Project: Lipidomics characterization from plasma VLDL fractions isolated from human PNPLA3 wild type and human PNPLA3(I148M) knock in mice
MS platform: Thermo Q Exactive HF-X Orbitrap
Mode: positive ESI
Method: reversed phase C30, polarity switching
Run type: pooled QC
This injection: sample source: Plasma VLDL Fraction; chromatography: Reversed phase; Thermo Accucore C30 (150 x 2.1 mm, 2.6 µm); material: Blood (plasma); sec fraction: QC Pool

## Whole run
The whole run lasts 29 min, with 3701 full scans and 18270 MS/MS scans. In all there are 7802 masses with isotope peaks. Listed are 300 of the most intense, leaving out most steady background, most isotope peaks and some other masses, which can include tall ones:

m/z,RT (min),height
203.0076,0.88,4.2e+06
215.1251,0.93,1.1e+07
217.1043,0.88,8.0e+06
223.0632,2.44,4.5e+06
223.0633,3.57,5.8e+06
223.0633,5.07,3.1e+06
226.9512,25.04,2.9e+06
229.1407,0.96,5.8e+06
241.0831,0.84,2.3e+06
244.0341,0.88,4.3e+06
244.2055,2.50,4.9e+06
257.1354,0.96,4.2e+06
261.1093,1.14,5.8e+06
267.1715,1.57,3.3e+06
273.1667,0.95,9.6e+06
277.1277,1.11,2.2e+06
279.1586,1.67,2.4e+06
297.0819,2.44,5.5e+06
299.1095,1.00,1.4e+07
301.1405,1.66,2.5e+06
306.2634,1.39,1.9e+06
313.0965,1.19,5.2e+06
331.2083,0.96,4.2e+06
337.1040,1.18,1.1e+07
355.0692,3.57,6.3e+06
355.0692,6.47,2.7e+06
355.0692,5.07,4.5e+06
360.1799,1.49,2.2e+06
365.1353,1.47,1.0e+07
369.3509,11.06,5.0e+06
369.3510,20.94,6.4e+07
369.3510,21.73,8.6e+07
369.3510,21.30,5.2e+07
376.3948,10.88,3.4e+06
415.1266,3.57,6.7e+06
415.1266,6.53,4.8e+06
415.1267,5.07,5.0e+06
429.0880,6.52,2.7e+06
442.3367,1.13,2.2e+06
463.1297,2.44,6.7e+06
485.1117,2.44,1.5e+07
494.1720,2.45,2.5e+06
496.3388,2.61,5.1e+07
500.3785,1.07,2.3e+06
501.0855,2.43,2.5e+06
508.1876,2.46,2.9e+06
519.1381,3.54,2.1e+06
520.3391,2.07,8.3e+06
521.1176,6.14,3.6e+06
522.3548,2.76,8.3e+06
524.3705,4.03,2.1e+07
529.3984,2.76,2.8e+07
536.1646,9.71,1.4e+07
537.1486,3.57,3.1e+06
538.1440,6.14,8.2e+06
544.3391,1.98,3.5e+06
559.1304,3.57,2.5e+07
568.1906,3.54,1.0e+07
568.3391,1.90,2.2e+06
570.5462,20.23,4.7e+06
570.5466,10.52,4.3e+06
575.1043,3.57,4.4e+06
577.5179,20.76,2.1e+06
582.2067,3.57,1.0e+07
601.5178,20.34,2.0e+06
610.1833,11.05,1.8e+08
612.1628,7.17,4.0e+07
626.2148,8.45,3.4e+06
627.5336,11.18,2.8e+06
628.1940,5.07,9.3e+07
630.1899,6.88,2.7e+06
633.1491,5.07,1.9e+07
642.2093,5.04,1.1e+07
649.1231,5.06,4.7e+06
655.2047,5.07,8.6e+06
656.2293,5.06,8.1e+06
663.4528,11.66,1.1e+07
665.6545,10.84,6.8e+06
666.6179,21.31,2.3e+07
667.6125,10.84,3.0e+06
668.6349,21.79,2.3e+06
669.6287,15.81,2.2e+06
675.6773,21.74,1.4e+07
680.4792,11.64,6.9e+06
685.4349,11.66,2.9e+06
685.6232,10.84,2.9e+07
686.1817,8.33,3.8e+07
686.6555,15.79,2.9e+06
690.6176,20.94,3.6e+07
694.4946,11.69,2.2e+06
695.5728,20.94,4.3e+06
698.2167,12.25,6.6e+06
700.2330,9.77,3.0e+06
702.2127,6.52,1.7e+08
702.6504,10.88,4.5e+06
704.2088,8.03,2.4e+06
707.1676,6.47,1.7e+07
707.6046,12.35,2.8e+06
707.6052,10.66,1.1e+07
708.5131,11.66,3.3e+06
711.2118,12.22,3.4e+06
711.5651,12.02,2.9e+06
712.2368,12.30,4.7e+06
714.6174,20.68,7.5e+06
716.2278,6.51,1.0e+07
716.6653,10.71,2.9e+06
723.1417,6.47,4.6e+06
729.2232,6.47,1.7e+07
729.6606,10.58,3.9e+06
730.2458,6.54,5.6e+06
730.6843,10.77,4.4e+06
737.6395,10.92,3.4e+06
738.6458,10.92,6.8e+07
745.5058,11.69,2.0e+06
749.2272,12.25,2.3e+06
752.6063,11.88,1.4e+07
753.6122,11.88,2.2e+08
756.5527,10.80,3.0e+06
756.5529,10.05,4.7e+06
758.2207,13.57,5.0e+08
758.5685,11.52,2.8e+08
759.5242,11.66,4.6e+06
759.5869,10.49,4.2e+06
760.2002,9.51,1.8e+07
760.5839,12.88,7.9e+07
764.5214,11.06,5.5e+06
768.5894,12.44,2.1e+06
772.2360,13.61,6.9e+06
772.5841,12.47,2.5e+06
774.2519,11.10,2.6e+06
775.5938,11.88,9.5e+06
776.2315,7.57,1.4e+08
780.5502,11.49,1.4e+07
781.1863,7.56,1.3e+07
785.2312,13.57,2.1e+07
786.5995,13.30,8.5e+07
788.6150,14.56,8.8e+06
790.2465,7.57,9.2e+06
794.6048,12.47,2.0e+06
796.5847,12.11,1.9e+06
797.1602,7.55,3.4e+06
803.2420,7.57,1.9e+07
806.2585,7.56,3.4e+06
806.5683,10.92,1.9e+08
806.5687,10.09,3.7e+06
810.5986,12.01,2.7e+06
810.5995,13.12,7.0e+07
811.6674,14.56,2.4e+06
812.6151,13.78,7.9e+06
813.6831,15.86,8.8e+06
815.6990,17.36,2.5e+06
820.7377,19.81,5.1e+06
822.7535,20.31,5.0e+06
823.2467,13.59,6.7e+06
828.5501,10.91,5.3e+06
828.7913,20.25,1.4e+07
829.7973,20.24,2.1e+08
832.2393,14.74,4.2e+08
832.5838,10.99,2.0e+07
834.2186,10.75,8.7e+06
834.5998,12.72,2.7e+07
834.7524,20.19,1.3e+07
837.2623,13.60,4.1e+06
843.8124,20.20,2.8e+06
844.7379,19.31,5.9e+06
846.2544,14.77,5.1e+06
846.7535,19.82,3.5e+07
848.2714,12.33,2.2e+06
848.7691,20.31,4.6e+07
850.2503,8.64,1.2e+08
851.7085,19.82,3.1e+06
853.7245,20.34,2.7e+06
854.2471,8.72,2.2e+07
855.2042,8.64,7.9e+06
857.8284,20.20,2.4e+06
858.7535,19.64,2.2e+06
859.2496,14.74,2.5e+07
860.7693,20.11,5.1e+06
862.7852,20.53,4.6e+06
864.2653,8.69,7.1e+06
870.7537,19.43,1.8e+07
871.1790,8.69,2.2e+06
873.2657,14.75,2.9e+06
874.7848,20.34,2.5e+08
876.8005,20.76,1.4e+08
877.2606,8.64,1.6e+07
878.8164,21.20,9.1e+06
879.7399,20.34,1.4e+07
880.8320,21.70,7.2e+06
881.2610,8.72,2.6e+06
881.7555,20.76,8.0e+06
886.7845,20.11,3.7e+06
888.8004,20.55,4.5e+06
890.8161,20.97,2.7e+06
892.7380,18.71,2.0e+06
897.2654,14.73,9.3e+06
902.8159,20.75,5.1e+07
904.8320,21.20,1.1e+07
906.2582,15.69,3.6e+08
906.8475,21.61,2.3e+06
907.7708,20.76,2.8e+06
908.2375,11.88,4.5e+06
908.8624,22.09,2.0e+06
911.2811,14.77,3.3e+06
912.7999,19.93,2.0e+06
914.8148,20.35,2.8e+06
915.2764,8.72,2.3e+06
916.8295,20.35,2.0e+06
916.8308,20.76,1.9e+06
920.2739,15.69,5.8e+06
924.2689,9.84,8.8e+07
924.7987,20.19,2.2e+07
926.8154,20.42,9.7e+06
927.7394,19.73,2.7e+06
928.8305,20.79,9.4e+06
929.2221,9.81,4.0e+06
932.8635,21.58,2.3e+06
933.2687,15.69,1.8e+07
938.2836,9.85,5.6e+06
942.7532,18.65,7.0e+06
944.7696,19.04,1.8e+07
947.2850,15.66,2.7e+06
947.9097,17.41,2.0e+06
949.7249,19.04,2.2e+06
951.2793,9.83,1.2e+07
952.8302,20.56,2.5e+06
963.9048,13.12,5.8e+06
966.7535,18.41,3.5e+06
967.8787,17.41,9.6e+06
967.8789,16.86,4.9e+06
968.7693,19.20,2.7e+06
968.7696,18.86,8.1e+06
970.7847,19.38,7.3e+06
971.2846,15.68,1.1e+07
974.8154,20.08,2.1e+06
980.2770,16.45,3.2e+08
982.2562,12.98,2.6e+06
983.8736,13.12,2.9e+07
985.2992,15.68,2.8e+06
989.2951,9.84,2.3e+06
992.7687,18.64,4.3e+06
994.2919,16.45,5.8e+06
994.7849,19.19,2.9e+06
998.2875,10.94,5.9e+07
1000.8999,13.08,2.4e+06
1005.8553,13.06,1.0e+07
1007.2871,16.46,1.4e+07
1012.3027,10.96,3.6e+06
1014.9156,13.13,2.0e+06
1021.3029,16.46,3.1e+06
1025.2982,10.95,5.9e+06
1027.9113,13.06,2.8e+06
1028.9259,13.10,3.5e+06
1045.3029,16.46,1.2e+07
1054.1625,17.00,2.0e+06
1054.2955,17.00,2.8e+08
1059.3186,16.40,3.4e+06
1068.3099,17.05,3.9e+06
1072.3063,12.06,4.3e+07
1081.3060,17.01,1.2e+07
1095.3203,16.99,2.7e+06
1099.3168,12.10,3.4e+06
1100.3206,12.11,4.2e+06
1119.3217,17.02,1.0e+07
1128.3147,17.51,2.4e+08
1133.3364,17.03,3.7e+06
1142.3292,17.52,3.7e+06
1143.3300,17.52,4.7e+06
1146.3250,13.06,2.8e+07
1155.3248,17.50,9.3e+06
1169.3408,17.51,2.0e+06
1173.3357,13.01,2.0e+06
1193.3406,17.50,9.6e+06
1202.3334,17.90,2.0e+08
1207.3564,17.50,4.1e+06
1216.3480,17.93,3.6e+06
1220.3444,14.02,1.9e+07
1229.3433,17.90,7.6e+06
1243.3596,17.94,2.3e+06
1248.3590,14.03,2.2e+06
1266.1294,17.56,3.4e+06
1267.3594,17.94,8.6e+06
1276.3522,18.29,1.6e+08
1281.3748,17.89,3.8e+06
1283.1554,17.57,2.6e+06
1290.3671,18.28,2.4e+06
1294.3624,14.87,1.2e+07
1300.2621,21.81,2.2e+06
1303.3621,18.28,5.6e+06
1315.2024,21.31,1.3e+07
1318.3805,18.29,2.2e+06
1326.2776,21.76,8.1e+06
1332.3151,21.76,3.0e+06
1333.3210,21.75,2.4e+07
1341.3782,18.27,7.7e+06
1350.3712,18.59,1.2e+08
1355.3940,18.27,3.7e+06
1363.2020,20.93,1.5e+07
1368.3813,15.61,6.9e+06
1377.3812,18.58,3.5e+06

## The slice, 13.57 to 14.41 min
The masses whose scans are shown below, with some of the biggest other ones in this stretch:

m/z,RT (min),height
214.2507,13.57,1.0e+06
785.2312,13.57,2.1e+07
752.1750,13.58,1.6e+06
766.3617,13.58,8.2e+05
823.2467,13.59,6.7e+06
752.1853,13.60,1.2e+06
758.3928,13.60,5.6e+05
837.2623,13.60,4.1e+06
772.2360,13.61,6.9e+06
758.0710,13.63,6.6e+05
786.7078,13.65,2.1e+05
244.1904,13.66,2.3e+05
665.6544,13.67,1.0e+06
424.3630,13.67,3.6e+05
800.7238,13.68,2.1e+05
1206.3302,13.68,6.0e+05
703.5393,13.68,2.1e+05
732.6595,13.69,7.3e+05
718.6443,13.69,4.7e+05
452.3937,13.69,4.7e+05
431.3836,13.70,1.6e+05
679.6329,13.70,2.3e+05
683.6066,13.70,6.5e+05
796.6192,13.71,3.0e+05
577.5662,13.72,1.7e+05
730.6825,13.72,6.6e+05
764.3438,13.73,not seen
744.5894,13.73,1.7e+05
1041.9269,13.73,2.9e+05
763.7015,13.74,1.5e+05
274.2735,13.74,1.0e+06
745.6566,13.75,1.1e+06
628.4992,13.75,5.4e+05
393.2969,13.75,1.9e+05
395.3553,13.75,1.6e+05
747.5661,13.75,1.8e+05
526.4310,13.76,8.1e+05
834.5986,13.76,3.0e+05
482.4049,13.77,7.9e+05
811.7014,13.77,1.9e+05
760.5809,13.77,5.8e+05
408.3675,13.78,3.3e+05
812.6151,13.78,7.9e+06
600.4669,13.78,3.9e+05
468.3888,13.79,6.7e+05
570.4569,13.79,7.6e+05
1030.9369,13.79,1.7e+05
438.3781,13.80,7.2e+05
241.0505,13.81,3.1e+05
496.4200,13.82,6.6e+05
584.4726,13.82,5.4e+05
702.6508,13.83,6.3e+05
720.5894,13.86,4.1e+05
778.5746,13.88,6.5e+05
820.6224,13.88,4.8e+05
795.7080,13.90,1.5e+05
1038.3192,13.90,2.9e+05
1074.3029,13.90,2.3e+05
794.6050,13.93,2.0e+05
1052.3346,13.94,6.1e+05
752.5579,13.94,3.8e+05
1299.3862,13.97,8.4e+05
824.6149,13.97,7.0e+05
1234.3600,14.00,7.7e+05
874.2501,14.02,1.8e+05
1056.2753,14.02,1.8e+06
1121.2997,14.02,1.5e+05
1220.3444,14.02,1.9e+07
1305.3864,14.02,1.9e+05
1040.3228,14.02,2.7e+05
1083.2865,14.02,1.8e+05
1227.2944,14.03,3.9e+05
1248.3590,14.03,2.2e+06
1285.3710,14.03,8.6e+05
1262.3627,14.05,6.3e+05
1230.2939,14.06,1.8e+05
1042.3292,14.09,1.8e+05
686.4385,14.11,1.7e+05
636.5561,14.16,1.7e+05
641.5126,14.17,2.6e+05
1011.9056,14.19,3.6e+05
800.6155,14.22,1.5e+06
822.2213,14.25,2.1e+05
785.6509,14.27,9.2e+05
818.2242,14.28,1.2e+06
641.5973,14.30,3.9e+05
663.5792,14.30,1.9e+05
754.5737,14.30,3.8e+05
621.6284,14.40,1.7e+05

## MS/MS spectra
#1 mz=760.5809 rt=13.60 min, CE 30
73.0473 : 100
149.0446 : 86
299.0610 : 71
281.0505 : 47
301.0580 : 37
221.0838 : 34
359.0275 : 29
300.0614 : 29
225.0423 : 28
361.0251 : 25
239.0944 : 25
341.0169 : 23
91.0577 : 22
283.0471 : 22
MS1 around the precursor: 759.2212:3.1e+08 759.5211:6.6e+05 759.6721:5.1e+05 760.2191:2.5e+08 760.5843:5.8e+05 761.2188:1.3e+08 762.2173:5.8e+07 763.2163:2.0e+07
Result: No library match. No formula scored well. By mass alone: 149.0446 C5H9O5+. The spectrum may be mixed.

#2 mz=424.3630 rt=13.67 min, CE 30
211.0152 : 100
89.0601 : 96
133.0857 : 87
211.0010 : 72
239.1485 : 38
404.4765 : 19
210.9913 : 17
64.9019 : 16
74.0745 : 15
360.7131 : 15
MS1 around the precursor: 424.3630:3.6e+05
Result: Tentative composition C22H50NO6+. This scan alone may not settle the call.

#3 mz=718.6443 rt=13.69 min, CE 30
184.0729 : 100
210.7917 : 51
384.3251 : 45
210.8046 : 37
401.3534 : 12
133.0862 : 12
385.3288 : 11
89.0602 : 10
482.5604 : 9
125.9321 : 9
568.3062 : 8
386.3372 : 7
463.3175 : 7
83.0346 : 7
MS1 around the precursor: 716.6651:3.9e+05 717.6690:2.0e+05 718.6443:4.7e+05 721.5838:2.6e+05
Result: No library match. No formula scored well. By mass alone: 133.0862 C6H13O3+, 89.0602 C4H9O2+.

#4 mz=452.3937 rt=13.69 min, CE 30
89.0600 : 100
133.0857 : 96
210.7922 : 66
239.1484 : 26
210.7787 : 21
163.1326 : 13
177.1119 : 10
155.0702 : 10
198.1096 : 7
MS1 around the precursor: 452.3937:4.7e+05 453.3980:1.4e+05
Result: Fragment formulas: 239.1484 C10H23O6+, 163.1326 C8H19O3+, 155.0702 C8H11O3+. Ion C24H54NO6+, likely [M+NH4]+ of C24H50O6; structure open. (p = 0.93)

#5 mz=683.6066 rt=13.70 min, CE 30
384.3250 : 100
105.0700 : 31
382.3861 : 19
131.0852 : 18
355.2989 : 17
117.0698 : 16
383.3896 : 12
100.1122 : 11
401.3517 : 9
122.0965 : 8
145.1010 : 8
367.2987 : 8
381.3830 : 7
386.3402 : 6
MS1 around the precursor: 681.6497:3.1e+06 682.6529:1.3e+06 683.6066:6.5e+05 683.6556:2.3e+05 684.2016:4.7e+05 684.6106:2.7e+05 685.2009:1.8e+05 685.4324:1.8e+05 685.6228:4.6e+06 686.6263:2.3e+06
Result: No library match. No formula scored well. By mass alone: 131.0852 C10H11+, 122.0965 C8H12N+, 117.0698 C9H9+, 105.0700 C8H9+, 100.1122 C6H14N+.

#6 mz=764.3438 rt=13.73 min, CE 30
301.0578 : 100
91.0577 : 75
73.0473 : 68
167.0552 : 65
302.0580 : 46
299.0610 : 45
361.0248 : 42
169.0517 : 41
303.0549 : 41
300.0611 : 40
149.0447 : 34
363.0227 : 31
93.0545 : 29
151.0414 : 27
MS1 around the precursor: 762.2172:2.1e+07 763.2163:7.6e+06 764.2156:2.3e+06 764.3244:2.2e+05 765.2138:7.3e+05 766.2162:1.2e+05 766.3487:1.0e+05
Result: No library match. No formula scored well. By mass alone: 149.0447 C5H9O5+, 93.0545 C3H9O3+.

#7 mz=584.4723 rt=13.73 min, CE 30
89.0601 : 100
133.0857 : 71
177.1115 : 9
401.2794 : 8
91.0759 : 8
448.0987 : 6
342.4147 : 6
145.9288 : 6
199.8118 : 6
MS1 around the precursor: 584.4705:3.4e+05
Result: Assigned product ions: 177.1115 C8H17O4+, 133.0857 C6H13O3+, 91.0759 C4H11O2+, 89.0601 C4H9O2+. Tentatively CCCCCCCCCCCCCCOCCOCCOCCOCCOCCOCCOCCOCCO or a related isomer (C30H62O9, [M+NH4]+). (p = 0.52).
Possible structures for C30H62O9 [M+NH4]+ (probability):
  CCCCCCCCCCCCCCOCCOCCOCCOCCOCCOCCOCCOCCO (45%)
  none of these (55%)

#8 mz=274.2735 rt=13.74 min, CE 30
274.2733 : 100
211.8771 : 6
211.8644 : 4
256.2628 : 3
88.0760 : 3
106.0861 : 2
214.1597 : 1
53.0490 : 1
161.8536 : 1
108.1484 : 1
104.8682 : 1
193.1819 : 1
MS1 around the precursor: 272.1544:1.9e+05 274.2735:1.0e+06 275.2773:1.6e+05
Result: Ion formula C16H36NO2+; adduct and structure open.

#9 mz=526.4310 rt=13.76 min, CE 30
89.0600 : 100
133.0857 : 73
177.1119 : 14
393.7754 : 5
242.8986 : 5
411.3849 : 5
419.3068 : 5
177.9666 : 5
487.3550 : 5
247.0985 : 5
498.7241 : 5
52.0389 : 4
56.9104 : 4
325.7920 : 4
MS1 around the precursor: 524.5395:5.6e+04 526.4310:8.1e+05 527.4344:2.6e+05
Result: Ion C27H60NO8+, likely [M+NH4]+ of C27H56O8; structure open. (p = 0.93). Class: Organooxygen compounds.
Possible structures for C27H56O8 [M+NH4]+ (probability):
  CCCCCCCCCCCCCOCCOCCOCCOCCOCCOCCOCCO (19%)
  CCCCCCCCCCCC(C)OCCOCCOCCOCCOCCOCCOCCO (in silico) (10%)
  none of these (71%)

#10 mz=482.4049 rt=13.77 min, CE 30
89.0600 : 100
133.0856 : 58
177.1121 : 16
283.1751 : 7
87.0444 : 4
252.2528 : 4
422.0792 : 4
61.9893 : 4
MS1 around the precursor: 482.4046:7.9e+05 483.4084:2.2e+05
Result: Assigned ions: 283.1751 C12H27O7+, 87.0444 C4H7O2+. Ion C25H56NO7+, likely [M+NH4]+ of C25H52O7; structure open. (p = 0.87). Class: Organooxygen compounds.
Possible structures for C25H52O7 [M+NH4]+ (probability):
  CCCCCCCCCCCCCOCCOCCOCCOCCOCCOCCO (27%)
  CCCCCCCCCCCC(C)OCCOCCOCCOCCOCCOCCO (in silico) (8%)
  none of these (65%)

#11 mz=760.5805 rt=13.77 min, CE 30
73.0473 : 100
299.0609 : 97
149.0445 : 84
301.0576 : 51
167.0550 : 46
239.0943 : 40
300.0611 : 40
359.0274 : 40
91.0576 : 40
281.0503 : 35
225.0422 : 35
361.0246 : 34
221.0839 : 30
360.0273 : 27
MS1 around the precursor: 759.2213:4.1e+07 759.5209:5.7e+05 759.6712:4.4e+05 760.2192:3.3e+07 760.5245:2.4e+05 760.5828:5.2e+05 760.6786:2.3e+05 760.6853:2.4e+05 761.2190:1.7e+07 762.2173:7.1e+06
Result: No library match. No formula scored well. By mass alone: 149.0445 C5H9O5+. The spectrum may be mixed.

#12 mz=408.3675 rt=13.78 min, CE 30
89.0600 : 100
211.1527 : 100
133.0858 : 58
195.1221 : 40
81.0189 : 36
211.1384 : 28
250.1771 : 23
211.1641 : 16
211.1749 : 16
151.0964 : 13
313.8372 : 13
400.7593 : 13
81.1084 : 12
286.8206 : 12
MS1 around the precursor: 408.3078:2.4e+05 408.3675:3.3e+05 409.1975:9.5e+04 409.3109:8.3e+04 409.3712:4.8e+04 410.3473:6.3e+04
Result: Tentatively 2-[2-[2-(2-tetradecoxyethoxy)ethoxy]ethoxy]ethanol, CCCCCCCCCCCCCCOCCOCCOCCOCCO or a related isomer (C22H46O5, [M+NH4]+). (p = 0.59) Class: Organooxygen compounds. This scan alone may not settle the call.

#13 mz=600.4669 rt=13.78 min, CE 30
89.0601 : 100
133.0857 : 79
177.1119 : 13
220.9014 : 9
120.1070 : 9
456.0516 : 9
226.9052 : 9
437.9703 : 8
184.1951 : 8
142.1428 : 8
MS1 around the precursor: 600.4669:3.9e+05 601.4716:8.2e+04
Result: Fragments: 177.1119 C8H17O4+, 133.0857 C6H13O3+, 89.0601 C4H9O2+. Polidocanol, CCCCCCCCCCCCOCCOCCOCCOCCOCCOCCOCCOCCOCCO or a close isomer (C30H62O10, [M+NH4]+). (p = 0.95). Class: Organooxygen compounds.
Possible structures for C30H62O10 [M+NH4]+ (probability):
  Polidocanol, CCCCCCCCCCCCOCCOCCOCCOCCOCCOCCOCCOCCOCCO (42%)
  none of these (58%)

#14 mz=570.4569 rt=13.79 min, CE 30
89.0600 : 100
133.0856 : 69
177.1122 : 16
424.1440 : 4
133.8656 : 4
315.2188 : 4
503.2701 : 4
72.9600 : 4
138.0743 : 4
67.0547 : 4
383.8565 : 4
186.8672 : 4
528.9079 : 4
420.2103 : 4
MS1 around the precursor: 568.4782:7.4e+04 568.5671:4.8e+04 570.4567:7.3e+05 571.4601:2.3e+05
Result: Tentative composition C29H64NO9+. This spectrum alone may not be enough to confirm it. (p = 0.69)

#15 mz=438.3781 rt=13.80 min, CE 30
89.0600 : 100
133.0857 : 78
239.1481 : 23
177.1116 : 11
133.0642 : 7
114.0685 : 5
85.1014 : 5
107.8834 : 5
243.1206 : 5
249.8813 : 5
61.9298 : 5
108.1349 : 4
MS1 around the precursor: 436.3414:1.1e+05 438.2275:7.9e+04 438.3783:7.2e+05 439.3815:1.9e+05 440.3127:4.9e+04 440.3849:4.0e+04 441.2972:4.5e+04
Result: Peaks explained: 133.0642 C9H9O+, 85.1014 C6H13+. Ion C23H52NO6+, likely [M+NH4]+ of C23H48O6; structure open. (p = 0.87). Class: Organooxygen compounds.
Possible structures for C23H48O6 [M+NH4]+ (probability):
  2-[2-[2-[2-(2-tridecoxyethoxy)ethoxy]ethoxy]ethoxy]ethanol, CCCCCCCCCCCCCOCCOCCOCCOCCOCCO (13%)
  CCCCCCCCCCCC(C)OCCOCCOCCOCCOCCO (in silico) (8%)
  CCCCCCCC(CCCCC)OCCOCCOCCOCCOCCO (3%)
  none of these (76%)

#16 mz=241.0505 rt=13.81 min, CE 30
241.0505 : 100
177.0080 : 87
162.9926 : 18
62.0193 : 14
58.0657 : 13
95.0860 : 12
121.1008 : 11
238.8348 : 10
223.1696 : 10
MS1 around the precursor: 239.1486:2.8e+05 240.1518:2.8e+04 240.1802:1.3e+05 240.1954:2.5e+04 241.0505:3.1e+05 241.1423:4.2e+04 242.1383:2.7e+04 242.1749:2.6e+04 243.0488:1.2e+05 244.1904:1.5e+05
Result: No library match. No formula scored well.

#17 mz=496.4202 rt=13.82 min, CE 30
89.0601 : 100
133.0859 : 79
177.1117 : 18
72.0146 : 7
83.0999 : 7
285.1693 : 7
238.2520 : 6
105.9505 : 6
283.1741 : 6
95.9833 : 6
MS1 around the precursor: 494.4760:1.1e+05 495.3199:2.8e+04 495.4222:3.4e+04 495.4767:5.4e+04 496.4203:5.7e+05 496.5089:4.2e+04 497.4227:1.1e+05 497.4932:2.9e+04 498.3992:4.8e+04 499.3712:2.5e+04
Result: Ion C26H58NO7+, likely [M+NH4]+ of C26H54O7; structure open. (p = 0.88)

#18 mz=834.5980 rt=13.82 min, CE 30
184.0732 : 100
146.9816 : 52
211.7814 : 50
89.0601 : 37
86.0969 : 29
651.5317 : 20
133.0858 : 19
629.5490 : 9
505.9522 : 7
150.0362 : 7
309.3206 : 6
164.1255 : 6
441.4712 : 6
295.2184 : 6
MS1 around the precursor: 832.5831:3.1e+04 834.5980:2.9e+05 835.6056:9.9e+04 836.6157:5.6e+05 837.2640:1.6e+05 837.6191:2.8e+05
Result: Ion formula C46H86NNaO8P+; adduct and structure open. (p = 0.98) Class: Glycerophospholipids. This ion alone may not settle the call.

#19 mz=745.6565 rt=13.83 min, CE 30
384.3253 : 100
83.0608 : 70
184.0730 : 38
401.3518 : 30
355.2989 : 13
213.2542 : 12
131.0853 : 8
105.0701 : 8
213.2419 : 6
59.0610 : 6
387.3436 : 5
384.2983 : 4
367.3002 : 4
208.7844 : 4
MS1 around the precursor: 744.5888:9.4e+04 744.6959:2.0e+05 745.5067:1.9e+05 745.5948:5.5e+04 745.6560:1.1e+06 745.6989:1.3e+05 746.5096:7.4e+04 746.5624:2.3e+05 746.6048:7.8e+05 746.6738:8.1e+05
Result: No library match. Candidate ion formulas, none certain: C43H90N2O5P+, score 0.12. By mass alone: 131.0853 C10H11+, 105.0701 C8H9+, 83.0608 C4H7N2+.

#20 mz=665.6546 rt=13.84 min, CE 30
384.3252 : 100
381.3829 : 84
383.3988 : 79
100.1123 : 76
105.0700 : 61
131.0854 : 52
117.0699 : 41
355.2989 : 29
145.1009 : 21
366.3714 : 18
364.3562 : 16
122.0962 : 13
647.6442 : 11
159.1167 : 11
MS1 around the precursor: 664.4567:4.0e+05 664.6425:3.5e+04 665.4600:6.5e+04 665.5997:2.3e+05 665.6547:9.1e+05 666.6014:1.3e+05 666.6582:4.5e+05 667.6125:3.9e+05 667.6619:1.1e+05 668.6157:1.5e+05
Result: Fragments: 383.3988 C24H51N2O+, 100.1123 C6H14N+. Ion C42H85N2O3+, likely [M+H]+ of C42H84N2O3; structure open. (p = 0.78).
Possible structures for C42H84N2O3 [M+H]+ (probability):
  CCCCCCCCCCCCCCCCCC(=O)NCCCCCCNC(=O)CCCCCCCCCCC(O)CCCCCC (in silico) (11%)
  none of these (89%)

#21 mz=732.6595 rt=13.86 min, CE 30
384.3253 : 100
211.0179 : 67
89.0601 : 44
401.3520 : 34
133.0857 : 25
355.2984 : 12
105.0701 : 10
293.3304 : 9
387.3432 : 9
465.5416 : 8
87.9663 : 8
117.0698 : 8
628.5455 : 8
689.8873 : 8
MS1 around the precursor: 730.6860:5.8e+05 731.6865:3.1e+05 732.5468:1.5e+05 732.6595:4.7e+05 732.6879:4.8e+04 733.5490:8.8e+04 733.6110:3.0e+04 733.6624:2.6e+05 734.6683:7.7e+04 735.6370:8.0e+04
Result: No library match. No formula scored well. By mass alone: 133.0857 C6H13O3+, 117.0698 C9H9+, 105.0701 C8H9+, 89.0601 C4H9O2+. Often a marker: 133.0857 (polyethylene glycol unit), 89.0601 (polyethylene glycol unit); isomers are possible.

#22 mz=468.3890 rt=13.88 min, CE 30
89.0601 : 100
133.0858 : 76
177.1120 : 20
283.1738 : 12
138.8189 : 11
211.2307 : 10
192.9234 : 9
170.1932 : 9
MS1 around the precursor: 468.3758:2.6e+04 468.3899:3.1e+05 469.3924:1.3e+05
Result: Ion C24H54NO7+, likely [M+NH4]+ of C24H50O7; structure open. (p = 0.87).
Possible structures for C24H50O7 [M+NH4]+ (probability):
  Hexaethylene glycol monododecyl ether, CCCCCCCCCCCCOCCOCCOCCOCCOCCOCCO (9%)
  CCCCCCCCCCC(C)OCCOCCOCCOCCOCCOCCO (in silico) (5%)
  CCCCCCCC(CCCC)OCCOCCOCCOCCOCCOCCO (4%)
  none of these (82%)

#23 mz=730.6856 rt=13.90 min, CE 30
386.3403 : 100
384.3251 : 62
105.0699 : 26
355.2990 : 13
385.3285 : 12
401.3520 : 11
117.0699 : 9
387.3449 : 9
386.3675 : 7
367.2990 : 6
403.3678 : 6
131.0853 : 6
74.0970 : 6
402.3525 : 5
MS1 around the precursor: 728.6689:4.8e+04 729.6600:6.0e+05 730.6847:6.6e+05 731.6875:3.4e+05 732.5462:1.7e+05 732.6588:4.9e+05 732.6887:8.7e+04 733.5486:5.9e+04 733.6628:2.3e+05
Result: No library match. No formula scored well. By mass alone: 131.0853 C10H11+, 117.0699 C9H9+, 105.0699 C8H9+.

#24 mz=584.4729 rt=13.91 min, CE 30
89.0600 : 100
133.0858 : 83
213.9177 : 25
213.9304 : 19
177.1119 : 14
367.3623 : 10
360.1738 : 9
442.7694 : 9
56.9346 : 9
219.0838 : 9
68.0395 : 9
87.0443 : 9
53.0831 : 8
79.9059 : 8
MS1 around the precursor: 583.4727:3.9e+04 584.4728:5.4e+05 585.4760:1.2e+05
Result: Tentative composition C30H66NO9+. This spectrum alone may not be enough to confirm it. (p = 0.63).
Possible structures for C30H62O9 [M+NH4]+ (probability):
  CCCCCCCCCCCCCCOCCOCCOCCOCCOCCOCCOCCOCCO (26%)
  none of these (74%)

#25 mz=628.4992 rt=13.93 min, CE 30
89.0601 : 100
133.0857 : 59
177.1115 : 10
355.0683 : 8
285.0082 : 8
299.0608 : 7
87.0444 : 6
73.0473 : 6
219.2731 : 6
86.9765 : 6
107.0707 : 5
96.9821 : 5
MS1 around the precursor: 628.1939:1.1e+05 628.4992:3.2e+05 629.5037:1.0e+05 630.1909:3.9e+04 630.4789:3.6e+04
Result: Assigned ions: 177.1115 C8H17O4+, 133.0857 C6H13O3+, 107.0707 C4H11O3+, 89.0601 C4H9O2+, 87.0444 C4H7O2+. Tentatively CCCCCCCCCCCCCCOCCOCCOCCOCCOCCOCCOCCOCCOCCO or a related isomer (C32H66O10, [M+NH4]+). (p = 0.52). Class: Organooxygen compounds.
Possible structures for C32H66O10 [M+NH4]+ (probability):
  CCCCCCCCCCCCCCOCCOCCOCCOCCOCCOCCOCCOCCOCCO (37%)
  none of these (63%)

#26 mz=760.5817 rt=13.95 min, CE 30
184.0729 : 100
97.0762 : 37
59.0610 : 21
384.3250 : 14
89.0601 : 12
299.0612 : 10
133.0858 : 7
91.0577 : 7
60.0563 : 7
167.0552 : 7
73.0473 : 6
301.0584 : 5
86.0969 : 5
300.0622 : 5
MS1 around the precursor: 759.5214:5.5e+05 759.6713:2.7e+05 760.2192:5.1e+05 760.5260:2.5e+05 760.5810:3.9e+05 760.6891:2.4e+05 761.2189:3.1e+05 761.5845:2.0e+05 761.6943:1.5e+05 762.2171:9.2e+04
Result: Reads as siloxane background ion. This scan alone may not settle the call. (p = 0.93) The spectrum may be mixed.

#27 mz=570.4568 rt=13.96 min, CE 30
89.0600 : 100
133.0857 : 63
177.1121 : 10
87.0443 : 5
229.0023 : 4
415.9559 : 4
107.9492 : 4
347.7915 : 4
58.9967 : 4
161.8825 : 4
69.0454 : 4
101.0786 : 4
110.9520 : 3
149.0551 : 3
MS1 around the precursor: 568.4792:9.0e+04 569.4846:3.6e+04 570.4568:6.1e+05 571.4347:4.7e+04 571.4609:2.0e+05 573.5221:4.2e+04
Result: Fragments: 177.1121 C8H17O4+, 133.0857 C6H13O3+, 89.0600 C4H9O2+, 87.0443 C4H7O2+. Ion C29H64NO9+, likely [M+NH4]+ of C29H60O9; structure open. (p = 0.93).
Possible structures for C29H60O9 [M+NH4]+ (probability):
  CCCCCCCCCCCC(C)OCCOCCOCCOCCOCCOCCOCCOCCO (26%)
  CCCCCCCCCCCCCOCCOCCOCCOCCOCCOCCOCCOCCO (14%)
  CCCCCCCCCCC(CC)OCCOCCOCCOCCOCCOCCOCCOCCO (in silico) (4%)
  CCCCCCC(CCCCCC)OCCOCCOCCOCCOCCOCCOCCOCCO (in silico) (3%)
  none of these (53%)

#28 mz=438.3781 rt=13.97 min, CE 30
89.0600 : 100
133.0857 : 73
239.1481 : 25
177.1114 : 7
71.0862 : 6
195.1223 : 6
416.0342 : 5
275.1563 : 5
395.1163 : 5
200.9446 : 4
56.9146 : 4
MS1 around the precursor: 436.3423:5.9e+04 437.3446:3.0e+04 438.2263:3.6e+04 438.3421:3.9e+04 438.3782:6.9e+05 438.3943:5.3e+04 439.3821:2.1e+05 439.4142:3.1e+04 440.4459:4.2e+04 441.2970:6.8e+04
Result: Assigned product ions: 195.1223 C8H19O5+, 71.0862 C5H11+. Ion C23H52NO6+, likely [M+NH4]+ of C23H48O6; structure open. (p = 0.88). Class: Organooxygen compounds.
Possible structures for C23H48O6 [M+NH4]+ (probability):
  2-[2-[2-[2-(2-tridecoxyethoxy)ethoxy]ethoxy]ethoxy]ethanol, CCCCCCCCCCCCCOCCOCCOCCOCCOCCO (13%)
  CCCCCCCCCCCC(C)OCCOCCOCCOCCOCCO (in silico) (8%)
  CCCCCCCC(CCCCC)OCCOCCOCCOCCOCCO (3%)
  none of these (76%)

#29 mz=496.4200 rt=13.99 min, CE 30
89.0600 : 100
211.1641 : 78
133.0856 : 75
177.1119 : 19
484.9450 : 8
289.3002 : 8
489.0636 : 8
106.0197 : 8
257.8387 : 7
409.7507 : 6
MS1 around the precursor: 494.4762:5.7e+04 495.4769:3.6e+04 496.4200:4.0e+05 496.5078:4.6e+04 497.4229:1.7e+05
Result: Ion C26H58NO7+, likely [M+NH4]+ of C26H54O7; structure open. This scan alone may not settle the call. (p = 0.85).
Possible structures for C26H54O7 [M+NH4]+ (probability):
  3,6,9,12,15,18-Hexaoxadotriacontan-1-ol, CCCCCCCCCCCCCCOCCOCCOCCOCCOCCOCCO (28%)
  CCCCCCCCCCCCC(C)OCCOCCOCCOCCOCCOCCO (in silico) (5%)
  none of these (67%)

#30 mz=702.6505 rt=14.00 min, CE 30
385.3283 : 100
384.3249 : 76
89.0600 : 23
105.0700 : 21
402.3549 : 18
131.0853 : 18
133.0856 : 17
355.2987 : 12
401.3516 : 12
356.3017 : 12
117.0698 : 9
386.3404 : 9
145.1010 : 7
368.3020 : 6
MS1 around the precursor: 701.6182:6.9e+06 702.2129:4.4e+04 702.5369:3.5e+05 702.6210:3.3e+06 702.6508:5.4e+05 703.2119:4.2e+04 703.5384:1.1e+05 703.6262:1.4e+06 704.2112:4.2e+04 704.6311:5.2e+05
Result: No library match. No formula scored well. By mass alone: 133.0856 C6H13O3+, 131.0853 C10H11+, 117.0698 C9H9+, 105.0700 C8H9+, 89.0600 C4H9O2+. Often a marker: 133.0856 (polyethylene glycol unit), 89.0600 (polyethylene glycol unit); isomers are possible. The spectrum may be mixed.

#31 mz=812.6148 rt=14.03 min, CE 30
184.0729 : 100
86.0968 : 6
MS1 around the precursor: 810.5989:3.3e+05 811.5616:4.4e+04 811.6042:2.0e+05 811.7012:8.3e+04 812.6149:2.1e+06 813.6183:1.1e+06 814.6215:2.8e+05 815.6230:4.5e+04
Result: Fragment formulas: 184.0729 C5H15NO4P+, 86.0968 C5H12N+. Lipid PC 38:3 (C46H86NO8P, [M+H]+); chains and positions are not fixed. (p = 0.97)

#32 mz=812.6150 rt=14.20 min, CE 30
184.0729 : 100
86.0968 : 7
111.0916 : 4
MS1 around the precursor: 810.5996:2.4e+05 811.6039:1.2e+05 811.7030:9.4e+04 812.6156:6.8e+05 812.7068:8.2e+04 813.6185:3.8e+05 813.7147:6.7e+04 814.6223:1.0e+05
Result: Peaks explained: 184.0729 C5H15NO4P+, 86.0968 C5H12N+. Fragments are those of a phosphatidylcholine. Mass fits PC 38:3, C46H86NO8P, as [M+H]+. Sum composition; the individual chains are not resolved.

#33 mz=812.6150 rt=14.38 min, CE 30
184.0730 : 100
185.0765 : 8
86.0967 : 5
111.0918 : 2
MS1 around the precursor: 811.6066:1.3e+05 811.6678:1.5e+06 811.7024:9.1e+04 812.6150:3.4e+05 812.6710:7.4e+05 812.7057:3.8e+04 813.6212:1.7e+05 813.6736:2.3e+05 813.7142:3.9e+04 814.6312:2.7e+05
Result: Ion C46H87NO8P+, likely [M+H]+ of C46H86NO8P; structure open. (p = 0.99) Class: Glycerophospholipids.

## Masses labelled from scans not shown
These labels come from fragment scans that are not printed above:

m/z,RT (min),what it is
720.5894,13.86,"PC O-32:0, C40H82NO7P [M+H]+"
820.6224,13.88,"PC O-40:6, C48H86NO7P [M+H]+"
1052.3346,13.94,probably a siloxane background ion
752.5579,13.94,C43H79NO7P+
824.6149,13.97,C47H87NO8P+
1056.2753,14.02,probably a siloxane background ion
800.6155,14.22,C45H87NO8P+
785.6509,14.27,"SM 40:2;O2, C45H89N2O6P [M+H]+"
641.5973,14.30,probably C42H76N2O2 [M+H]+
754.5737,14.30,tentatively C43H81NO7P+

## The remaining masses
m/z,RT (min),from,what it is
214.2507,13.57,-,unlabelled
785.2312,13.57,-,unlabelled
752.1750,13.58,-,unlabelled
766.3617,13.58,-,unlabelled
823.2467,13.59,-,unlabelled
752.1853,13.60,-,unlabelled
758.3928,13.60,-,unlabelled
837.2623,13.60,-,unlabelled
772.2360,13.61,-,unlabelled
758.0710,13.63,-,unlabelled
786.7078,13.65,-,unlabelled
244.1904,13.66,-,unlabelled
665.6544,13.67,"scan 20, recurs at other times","probably C42H84N2O3 [M+H]+ (perhaps background, or a peak's tail)"
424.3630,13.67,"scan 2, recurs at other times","tentatively C22H50NO6+ (perhaps background, or a peak's tail)"
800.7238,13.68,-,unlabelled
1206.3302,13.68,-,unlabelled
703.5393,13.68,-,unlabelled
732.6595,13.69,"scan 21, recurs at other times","unlabelled (perhaps background, or a peak's tail)"
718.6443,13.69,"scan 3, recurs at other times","unlabelled (perhaps background, or a peak's tail)"
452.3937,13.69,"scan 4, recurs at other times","probably C24H50O6 [M+NH4]+ (perhaps background, or a peak's tail)"
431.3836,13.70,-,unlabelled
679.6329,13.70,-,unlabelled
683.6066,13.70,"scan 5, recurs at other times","unlabelled (perhaps background, or a peak's tail)"
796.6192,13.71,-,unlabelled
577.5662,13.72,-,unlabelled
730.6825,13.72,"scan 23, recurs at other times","unlabelled (perhaps background, or a peak's tail)"
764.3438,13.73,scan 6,unlabelled
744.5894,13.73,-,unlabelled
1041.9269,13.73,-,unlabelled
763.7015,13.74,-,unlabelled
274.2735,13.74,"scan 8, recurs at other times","probably C16H36NO2+ (perhaps background, or a peak's tail)"
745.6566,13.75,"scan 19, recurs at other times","unlabelled (perhaps background, or a peak's tail)"
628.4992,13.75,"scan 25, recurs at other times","tentatively CCCCCCCCCCCCCCOCCOCCOCCOCCOCCOCCOCCOCCOCCO or an isomer, C32H66O10 [M+NH4]+, usually a lab contaminant (perhaps background, or a peak's tail)"
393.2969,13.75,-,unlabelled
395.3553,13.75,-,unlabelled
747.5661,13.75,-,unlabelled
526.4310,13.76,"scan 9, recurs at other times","probably C27H56O8 [M+NH4]+ (perhaps background, or a peak's tail)"
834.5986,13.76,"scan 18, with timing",probably [M+Na]+ of the molecule that gives 812.6151 (PC 38:3)
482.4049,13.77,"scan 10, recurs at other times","probably C25H52O7 [M+NH4]+ (perhaps background, or a peak's tail)"
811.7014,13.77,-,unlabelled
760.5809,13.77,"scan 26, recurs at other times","probably a siloxane background ion (perhaps background, or a peak's tail)"
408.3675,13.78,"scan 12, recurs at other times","tentatively 2-[2-[2-(2-tetradecoxyethoxy)ethoxy]ethoxy]ethanol or an isomer, C22H46O5 [M+NH4]+, usually a lab contaminant (perhaps background, or a peak's tail)"
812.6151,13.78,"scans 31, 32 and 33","PC 38:3, C46H86NO8P [M+H]+"
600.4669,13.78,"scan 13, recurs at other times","Polidocanol or an isomer, C30H62O10 [M+NH4]+, usually a lab contaminant (perhaps background, or a peak's tail)"
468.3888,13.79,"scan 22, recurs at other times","probably C24H50O7 [M+NH4]+ (perhaps background, or a peak's tail)"
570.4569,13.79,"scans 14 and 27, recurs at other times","probably C29H60O9 [M+NH4]+ (perhaps background, or a peak's tail)"
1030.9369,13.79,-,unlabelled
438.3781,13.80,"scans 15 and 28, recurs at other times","probably C23H48O6 [M+NH4]+ (perhaps background, or a peak's tail)"
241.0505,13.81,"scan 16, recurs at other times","unlabelled (perhaps background, or a peak's tail)"
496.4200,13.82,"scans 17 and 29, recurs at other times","probably C26H54O7 [M+NH4]+ (perhaps background, or a peak's tail)"
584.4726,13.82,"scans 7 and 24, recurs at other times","tentatively CCCCCCCCCCCCCCOCCOCCOCCOCCOCCOCCOCCOCCO or an isomer, C30H62O9 [M+NH4]+, usually a lab contaminant (perhaps background, or a peak's tail)"
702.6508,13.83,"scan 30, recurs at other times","unlabelled (perhaps background, or a peak's tail)"
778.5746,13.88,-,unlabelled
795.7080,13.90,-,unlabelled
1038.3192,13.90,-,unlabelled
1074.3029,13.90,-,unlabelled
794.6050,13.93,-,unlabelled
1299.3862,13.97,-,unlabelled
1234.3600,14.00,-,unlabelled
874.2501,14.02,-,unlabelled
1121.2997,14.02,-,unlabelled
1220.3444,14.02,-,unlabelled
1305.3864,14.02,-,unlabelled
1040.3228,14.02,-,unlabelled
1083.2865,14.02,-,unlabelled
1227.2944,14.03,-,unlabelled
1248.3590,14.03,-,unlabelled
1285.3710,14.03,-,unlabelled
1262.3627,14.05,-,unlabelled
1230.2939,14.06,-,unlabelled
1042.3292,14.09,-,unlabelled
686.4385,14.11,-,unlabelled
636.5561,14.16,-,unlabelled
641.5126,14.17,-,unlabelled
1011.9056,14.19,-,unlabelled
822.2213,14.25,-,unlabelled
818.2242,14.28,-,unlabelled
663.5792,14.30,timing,probably [M+Na]+ of the molecule that gives 641.5973 (C42H76N2O2)
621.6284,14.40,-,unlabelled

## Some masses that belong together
- At 13.78 min, 2 masses probably come from one molecule, PC 38:3 (C46H86NO8P): 812.6151 [M+H]+ and 834.5986 [M+Na]+.
- At 14.30 min, 2 masses probably come from one molecule, C42H76N2O2: 641.5973 [M+H]+ and 663.5792 [M+Na]+.